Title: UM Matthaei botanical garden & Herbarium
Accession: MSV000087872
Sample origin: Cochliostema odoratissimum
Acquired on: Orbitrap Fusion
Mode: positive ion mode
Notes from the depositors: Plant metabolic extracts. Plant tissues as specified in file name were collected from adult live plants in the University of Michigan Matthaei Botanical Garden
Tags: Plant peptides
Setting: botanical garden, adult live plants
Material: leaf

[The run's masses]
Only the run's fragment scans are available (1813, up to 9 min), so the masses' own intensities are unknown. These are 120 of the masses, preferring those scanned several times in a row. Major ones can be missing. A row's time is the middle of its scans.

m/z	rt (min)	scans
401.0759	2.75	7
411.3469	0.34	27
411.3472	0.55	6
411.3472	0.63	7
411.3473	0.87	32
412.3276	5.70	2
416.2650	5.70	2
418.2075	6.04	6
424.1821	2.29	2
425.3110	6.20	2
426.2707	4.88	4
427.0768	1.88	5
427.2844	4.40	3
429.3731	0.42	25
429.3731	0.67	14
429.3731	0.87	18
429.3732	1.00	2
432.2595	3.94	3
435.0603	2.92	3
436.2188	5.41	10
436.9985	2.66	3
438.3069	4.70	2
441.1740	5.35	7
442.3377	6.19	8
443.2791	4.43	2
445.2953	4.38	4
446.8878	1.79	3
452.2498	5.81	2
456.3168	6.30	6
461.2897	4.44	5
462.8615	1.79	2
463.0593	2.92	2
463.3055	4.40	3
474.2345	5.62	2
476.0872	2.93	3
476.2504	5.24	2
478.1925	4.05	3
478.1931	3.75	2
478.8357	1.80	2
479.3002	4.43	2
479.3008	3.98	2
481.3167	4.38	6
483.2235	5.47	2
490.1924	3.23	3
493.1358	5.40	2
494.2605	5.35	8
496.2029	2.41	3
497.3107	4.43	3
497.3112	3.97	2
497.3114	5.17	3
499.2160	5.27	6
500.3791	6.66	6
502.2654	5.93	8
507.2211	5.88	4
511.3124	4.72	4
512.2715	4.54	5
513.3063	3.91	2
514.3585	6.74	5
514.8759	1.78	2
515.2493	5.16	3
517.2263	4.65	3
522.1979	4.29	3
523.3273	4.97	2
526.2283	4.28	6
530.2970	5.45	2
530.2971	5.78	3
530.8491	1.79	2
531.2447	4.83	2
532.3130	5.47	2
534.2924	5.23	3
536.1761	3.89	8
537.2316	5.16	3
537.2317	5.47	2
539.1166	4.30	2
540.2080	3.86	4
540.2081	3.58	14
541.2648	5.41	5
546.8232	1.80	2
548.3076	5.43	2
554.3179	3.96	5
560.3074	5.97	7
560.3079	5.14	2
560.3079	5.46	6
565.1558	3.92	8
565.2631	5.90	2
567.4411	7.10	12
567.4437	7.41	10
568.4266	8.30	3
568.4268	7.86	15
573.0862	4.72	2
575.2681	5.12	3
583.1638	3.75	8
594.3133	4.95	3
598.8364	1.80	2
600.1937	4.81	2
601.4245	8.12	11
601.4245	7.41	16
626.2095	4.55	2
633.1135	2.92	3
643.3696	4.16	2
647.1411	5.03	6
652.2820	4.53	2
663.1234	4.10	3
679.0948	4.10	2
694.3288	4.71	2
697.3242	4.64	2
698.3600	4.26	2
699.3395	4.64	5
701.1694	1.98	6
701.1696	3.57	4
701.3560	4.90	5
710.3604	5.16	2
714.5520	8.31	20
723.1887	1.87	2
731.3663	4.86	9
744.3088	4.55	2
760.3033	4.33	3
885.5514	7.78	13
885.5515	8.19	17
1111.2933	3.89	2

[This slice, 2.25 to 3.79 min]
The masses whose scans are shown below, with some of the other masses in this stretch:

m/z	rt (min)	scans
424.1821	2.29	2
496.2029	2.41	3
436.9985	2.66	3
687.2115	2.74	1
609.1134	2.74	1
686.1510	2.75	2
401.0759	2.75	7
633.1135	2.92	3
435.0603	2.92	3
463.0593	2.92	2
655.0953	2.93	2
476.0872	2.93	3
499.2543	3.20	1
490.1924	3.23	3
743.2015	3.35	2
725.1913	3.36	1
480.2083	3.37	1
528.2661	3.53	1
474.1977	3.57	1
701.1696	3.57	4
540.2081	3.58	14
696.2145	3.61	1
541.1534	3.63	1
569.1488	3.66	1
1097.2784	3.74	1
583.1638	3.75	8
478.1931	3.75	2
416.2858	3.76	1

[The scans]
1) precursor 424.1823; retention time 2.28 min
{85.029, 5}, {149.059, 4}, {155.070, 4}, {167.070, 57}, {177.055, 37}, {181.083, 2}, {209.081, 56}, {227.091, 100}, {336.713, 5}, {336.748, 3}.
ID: Ion C17H30NO11+, likely [M+NH4]+ of C17H26O11; structure open.
Candidates for C17H26O11 [M+NH4]+, with the chance of each:
  COc1cc(C(O)C(O)CO)cc(OC)c1OC1OC(CO)C(O)C(O)C1O, p=0.15
  COc1cc(C(O)C(CO)OC2OC(CO)C(O)C(O)C2O)cc(OC)c1O, p=0.13
  COc1cc(C(OC2OC(CO)C(O)C(O)C2O)C(O)CO)cc(OC)c1O, p=0.12
  COc1cc(C(O)C(O)COC2OC(CO)C(O)C(O)C2O)cc(OC)c1O, p=0.03
  not listed, p=0.57

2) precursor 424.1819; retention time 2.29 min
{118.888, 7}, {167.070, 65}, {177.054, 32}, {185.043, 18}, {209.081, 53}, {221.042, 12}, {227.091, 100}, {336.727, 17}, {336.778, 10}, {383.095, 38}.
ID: Ion C17H30NO11+, likely [M+NH4]+ of C17H26O11; structure open. This scan alone may not settle the call.

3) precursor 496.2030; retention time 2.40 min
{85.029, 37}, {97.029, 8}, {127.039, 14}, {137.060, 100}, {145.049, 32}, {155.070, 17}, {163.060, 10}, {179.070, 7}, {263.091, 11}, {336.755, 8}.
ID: Assigned product ions: 263.091 C14H15O5+, 155.070 C8H11O3+, 145.049 C6H9O4+, 137.060 C8H9O2+, 127.039 C6H7O3+, 85.029 C4H5O2+. Ion C20H34NO13+, likely [M+NH4]+ of C20H30O13; structure open. Class: Organooxygen compounds.

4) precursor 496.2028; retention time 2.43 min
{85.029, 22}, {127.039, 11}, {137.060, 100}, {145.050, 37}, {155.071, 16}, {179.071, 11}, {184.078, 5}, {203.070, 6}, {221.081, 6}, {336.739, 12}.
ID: Ion C20H34NO13+, likely [M+NH4]+ of C20H30O13; structure open. Class: Organooxygen compounds.

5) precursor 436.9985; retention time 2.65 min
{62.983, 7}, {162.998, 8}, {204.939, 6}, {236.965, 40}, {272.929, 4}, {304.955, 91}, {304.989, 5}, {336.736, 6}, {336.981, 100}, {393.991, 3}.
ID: Likely inorganic or metal-containing ion.

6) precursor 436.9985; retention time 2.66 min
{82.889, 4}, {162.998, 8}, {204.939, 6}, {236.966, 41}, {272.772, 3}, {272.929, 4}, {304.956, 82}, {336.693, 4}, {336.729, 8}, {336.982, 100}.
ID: Likely inorganic or metal-containing ion.

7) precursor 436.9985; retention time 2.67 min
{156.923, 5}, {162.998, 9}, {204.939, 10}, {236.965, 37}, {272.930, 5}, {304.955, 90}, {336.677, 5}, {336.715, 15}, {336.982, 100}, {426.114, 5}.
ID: Likely inorganic or metal-containing ion.

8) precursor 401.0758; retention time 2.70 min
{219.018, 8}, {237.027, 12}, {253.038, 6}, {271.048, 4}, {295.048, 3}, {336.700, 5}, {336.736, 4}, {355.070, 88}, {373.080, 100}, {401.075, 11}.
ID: Likely metal adduct ion. This scan alone may not settle the call.

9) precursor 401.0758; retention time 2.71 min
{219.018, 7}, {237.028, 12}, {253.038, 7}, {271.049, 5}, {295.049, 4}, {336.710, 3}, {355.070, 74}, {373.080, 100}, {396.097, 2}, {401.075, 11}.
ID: Likely metal adduct ion. This scan alone may not settle the call.

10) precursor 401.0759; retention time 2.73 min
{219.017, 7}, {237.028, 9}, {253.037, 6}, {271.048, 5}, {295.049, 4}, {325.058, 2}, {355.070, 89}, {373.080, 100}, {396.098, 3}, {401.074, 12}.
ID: Likely metal adduct ion. This scan alone may not settle the call.

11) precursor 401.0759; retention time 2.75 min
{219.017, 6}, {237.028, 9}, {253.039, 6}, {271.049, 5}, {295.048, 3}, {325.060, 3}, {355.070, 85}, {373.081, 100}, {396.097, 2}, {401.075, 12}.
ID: Likely metal adduct ion. This scan alone may not settle the call.

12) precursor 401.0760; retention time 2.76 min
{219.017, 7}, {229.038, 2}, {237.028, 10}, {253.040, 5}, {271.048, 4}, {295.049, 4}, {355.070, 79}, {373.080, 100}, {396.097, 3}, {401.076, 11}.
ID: Likely metal adduct ion. This scan alone may not settle the call.

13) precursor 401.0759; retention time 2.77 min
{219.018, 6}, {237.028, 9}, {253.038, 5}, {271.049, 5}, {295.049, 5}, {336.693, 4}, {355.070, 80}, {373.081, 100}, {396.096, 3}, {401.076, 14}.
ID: Likely metal adduct ion. This scan alone may not settle the call.

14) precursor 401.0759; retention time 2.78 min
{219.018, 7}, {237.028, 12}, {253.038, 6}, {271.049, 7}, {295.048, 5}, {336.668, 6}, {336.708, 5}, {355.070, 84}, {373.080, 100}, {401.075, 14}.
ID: Likely metal adduct ion. This scan alone may not settle the call.

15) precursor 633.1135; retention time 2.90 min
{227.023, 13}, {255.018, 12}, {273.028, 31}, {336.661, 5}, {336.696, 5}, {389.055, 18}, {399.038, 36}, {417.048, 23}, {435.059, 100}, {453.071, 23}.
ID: Ranked ion formulas (unconfirmed): C31H27ClNaO11+, score 0.17.

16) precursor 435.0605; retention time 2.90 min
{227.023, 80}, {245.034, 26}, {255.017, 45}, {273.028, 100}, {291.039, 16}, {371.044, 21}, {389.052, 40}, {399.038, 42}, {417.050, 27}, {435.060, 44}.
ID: Likely metal adduct ion.

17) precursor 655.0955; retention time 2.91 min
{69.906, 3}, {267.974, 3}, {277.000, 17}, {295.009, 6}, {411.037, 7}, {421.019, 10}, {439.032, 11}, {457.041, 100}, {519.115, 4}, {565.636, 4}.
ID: Ranked ion formulas (unconfirmed): C18H27N2O24+, score 0.26.

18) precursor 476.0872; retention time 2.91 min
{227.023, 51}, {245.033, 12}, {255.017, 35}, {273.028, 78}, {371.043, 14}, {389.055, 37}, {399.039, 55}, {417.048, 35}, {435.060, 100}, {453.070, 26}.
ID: Ranked ion formulas (unconfirmed): C18H24NO10P2+, score 0.09.

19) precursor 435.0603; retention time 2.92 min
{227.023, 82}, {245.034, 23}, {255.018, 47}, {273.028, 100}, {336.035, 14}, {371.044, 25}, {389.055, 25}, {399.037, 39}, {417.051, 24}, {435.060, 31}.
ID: Likely metal adduct ion.

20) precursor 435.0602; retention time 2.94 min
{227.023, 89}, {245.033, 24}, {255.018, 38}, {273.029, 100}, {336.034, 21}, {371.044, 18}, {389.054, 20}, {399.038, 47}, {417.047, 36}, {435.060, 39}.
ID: Likely metal adduct ion.

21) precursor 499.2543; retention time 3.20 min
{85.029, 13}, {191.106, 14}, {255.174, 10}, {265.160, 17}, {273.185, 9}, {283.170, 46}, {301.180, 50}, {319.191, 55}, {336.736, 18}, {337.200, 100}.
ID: Neutral losses: C6H10O5 to 337.200, C6H12O6 to 319.191. Peaks explained: 337.200 C19H29O5+, 319.191 C19H27O4+, 301.180 C19H25O3+. Ion C25H39O10+, likely [M+H]+ of C25H38O10; structure open.

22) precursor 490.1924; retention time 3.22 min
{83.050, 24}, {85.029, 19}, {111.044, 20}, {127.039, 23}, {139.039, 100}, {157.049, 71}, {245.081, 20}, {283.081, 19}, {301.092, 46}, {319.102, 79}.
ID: Ion C21H32NO12+, likely [M+NH4]+ of C21H28O12; structure open.

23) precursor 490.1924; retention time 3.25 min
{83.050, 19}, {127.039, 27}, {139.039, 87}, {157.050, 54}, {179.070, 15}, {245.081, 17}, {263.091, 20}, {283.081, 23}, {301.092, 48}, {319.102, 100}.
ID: Ion C21H32NO12+, likely [M+NH4]+ of C21H28O12; structure open. Class: Organooxygen compounds.

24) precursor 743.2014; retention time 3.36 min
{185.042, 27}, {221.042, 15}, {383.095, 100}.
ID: Ion formula probably C30H40NaO20+.

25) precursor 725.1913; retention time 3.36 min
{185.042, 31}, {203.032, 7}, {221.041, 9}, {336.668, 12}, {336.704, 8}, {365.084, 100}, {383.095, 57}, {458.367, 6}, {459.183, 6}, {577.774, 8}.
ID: Ion C30H38NaO19+, likely [M+Na]+ of C30H38O19; structure open. Class: Tannins.

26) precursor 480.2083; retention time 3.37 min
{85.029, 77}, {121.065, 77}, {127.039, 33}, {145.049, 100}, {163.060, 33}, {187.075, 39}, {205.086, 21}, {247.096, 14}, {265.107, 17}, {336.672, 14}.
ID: Tentatively OCC1OC(OCCc2ccc(OC3OC(CO)C(O)C(O)C3O)cc2)C(O)C(O)C1O or a related isomer (C20H30O12, [M+NH4]+).

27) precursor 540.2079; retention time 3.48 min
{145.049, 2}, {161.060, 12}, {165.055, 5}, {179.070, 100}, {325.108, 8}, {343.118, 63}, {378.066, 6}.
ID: Assigned ions: 378.066 C13H16NO12+, 343.118 C19H19O6+, 179.070 C10H11O3+, 161.060 C10H9O2+. Ion C25H34NO12+, likely [M+NH4]+ of C25H30O12; structure open.

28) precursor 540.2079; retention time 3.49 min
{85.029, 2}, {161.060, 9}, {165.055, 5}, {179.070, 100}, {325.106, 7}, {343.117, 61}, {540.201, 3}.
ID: Ion C25H34NO12+, likely [M+NH4]+ of C25H30O12; structure open.

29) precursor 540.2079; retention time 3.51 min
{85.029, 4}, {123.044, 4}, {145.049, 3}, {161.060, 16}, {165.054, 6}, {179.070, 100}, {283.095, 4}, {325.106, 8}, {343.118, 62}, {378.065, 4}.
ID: Fragment formulas: 343.118 C19H19O6+, 179.070 C10H11O3+, 161.060 C10H9O2+. Ion C25H34NO12+, likely [M+NH4]+ of C25H30O12; structure open.

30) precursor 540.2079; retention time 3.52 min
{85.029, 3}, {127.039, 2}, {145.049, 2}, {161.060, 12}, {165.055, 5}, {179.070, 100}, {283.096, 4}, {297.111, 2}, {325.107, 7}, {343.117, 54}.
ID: Ion C25H34NO12+, likely [M+NH4]+ of C25H30O12; structure open.

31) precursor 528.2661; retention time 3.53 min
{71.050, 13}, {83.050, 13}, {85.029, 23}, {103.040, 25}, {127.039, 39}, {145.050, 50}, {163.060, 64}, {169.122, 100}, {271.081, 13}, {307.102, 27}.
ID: Ion formula probably C22H42NO13+.

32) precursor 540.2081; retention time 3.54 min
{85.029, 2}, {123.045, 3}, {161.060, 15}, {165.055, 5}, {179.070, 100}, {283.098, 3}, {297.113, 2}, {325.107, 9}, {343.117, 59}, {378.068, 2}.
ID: Peaks explained: 343.117 C19H19O6+, 179.070 C10H11O3+. Ion C25H34NO12+, likely [M+NH4]+ of C25H30O12; structure open.

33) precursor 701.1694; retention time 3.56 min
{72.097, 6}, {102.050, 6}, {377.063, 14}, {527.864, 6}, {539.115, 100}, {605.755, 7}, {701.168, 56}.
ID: Neutral losses: C6H10O5 to 539.115, C12H20O10 to 377.063. Fragment formulas: 539.115 C25H24NaO12+, 377.063 C19H14NaO7+. Ion formula probably C31H34NaO17+.

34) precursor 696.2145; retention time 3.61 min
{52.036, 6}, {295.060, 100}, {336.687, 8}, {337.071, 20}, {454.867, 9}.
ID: Assigned product ions: 337.071 C19H13O6+, 295.060 C17H11O5+. Ion formula probably C31H38NO17+.

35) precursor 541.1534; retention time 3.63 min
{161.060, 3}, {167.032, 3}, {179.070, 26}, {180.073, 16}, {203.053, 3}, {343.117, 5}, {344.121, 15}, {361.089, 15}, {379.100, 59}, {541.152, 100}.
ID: Neutral losses: C6H10O5 to 379.100, C6H12O6 to 361.089. Assigned ions: 379.100 C16H20NaO9+, 361.089 C16H18NaO8+, 343.117 C19H19O6+, 203.053 C6H12NaO6+, 179.070 C10H11O3+, 167.032 C6H8NaO4+. Tentatively Sibiricose A5, COc1cc(C=CC(=O)OC2C(O)C(CO)OC2(CO)OC2OC(CO)C(O)C(O)C2O)ccc1O or a related isomer (C22H30O14, [M+Na]+).
Candidates for C22H30O14 [M+Na]+, with the chance of each:
  Sibiricose A5, COc1cc(C=CC(=O)OC2C(O)C(CO)OC2(CO)OC2OC(CO)C(O)C(O)C2O)ccc1O, p=0.13
  Arillatose B, COc1cc(C=CC(=O)OCC2OC(OC3(CO)OC(CO)C(O)C3O)C(O)C(O)C2O)ccc1O, p=0.08
  not listed, p=0.79

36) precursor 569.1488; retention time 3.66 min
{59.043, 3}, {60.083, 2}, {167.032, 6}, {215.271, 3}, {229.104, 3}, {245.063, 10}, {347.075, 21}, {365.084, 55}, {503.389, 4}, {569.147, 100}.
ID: Fragment formulas: 365.084 C15H18NaO9+, 245.063 C8H14NaO7+, 229.104 C9H18NaO5+, 167.032 C6H8NaO4+. Ion formula probably C23H30NaO15+.

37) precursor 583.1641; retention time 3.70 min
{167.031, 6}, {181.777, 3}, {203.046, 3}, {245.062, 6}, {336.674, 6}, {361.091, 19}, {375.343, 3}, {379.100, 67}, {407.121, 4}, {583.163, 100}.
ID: Fragment formulas: 407.121 C16H23O12+, 379.100 C16H20NaO9+, 245.062 C8H14NaO7+, 167.031 C6H8NaO4+. Tentatively COc1cc(C=CC(=O)OC2C(O)C(CO)OC2(CO)OC2OC(COC(C)=O)C(O)C(O)C2O)ccc1O or a related isomer (C24H32O15, [M+Na]+).
Candidates for C24H32O15 [M+Na]+, with the chance of each:
  COc1cc(C=CC(=O)OC2C(O)C(CO)OC2(CO)OC2OC(COC(C)=O)C(O)C(O)C2O)ccc1O, p=0.18
  COc1cc(C=CC(=O)OCC2OC(CO)(OC3OC(COC(C)=O)C(O)C(O)C3O)C(O)C2O)ccc1O, p=0.09
  COc1cc(C=CC(=O)OC2C(O)C(CO)OC2(CO)OC2OC(CO)C(O)C(O)C2OC(C)=O)ccc1O (in silico), p=0.06
  not listed, p=0.67

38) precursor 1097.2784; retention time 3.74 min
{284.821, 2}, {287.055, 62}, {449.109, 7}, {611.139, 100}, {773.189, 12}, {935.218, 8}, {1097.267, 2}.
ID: Ion C51H53O27+, likely [M]+ of C51H53O27; structure open.
Candidates for C51H53O27 [M]+, with the chance of each:
  Gentiocyanin B, O=C(C=Cc1ccc(O)c(O)c1)OCC1OC(Oc2cc(-c3[o+]c4cc(O)cc(OC5OC(COC(=O)C=Cc6ccc(O)c(O)c6)C(O)C(O)C5O)c4cc3OC3OC(CO)C(O)C(O)C3O)ccc2O)C(O)C(O)C1O, p=0.27
  Cyanidin 3-(6'',6'''-dicaffeylsophoroside)-5-glucoside, O=C(C=Cc1ccc(O)c(O)c1)OCC1OC(OC2C(Oc3cc4c(OC5OC(CO)C(O)C(O)C5O)cc(O)cc4[o+]c3-c3ccc(O)c(O)c3)OC(COC(=O)C=Cc3ccc(O)c(O)c3)C(O)C2O)C(O)C(O)C1O, p=0.10
  COc1cc(C=CC(=O)OCC2OC(OC3C(Oc4cc5c(OC6OC(CO)C(O)C(O)C6O)cc(O)cc5[o+]c4-c4ccc(O)c(O)c4)OC(OC(=O)C=Cc4ccc(O)c(O)c4)C(O)C3O)C(O)C(O)C2O)ccc1O, p=0.07
  O=C(C=Cc1ccc(O)c(O)c1)OCC1OC(Oc2cc(-c3[o+]c4cc(O)cc(OC5OC(COC(=O)C=Cc6ccc(O)cc6)C(O)C(O)C5O)c4cc3OC3OC(CO)C(O)C(O)C3O)cc(O)c2O)C(O)C(O)C1O, p=0.05
  O=C(C=Cc1ccc(O)cc1)OCC1OC(Oc2cc(-c3[o+]c4cc(O)cc(OC5OC(COC(=O)C=Cc6ccc(O)c(O)c6)C(O)C(O)C5O)c4cc3OC3OC(CO)C(O)C(O)C3O)cc(O)c2O)C(O)C(O)C1O, p=0.05
  not listed, p=0.46

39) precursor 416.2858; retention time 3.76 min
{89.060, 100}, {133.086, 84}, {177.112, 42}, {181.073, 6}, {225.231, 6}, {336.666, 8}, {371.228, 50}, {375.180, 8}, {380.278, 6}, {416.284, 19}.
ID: Neutral losses: C2H7N to 371.228. Ion C18H42NO9+, likely [M+NH4]+ of C18H38O9; structure open.
Candidates for C18H38O9 [M+NH4]+, with the chance of each:
  3,6,9,12,15,18,21,24-octaoxahexacosan-1-ol, CCOCCOCCOCCOCCOCCOCCOCCOCCO, p=0.41
  not listed, p=0.59

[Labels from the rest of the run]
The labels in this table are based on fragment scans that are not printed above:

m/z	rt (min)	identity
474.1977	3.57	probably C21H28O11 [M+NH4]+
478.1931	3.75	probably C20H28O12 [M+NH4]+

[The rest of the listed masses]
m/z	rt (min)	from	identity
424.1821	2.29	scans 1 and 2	probably C17H26O11 [M+NH4]+
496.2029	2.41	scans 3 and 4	probably C20H30O13 [M+NH4]+
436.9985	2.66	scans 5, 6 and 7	probably an inorganic or metal-containing ion
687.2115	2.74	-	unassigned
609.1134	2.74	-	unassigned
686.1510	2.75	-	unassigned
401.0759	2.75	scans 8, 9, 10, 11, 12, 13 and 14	probably a metal adduct ion
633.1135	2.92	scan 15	unassigned
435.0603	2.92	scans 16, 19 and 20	probably a metal adduct ion
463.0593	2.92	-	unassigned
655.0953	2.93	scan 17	unassigned
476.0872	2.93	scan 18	unassigned
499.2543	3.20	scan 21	probably C25H38O10 [M+H]+
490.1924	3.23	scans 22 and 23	probably C21H28O12 [M+NH4]+
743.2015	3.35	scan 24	tentatively C30H40NaO20+
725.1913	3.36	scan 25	probably C30H38O19 [M+Na]+
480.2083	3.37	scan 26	tentatively OCC1OC(OCCc2ccc(OC3OC(CO)C(O)C(O)C3O)cc2)C(O)C(O)C1O or an isomer, C20H30O12 [M+NH4]+
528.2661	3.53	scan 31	tentatively C22H42NO13+
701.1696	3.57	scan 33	tentatively C31H34NaO17+
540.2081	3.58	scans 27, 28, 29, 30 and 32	probably C25H30O12 [M+NH4]+
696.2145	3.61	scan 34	tentatively C31H38NO17+
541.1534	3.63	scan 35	tentatively Sibiricose A5 or an isomer, C22H30O14 [M+Na]+
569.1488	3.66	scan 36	tentatively C23H30NaO15+
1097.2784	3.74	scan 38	probably C51H53O27 [M]+
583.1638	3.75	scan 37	tentatively COc1cc(C=CC(=O)OC2C(O)C(CO)OC2(CO)OC2OC(COC(C)=O)C(O)C(O)C2O)ccc1O or an isomer, C24H32O15 [M+Na]+
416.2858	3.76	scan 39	probably C18H38O9 [M+NH4]+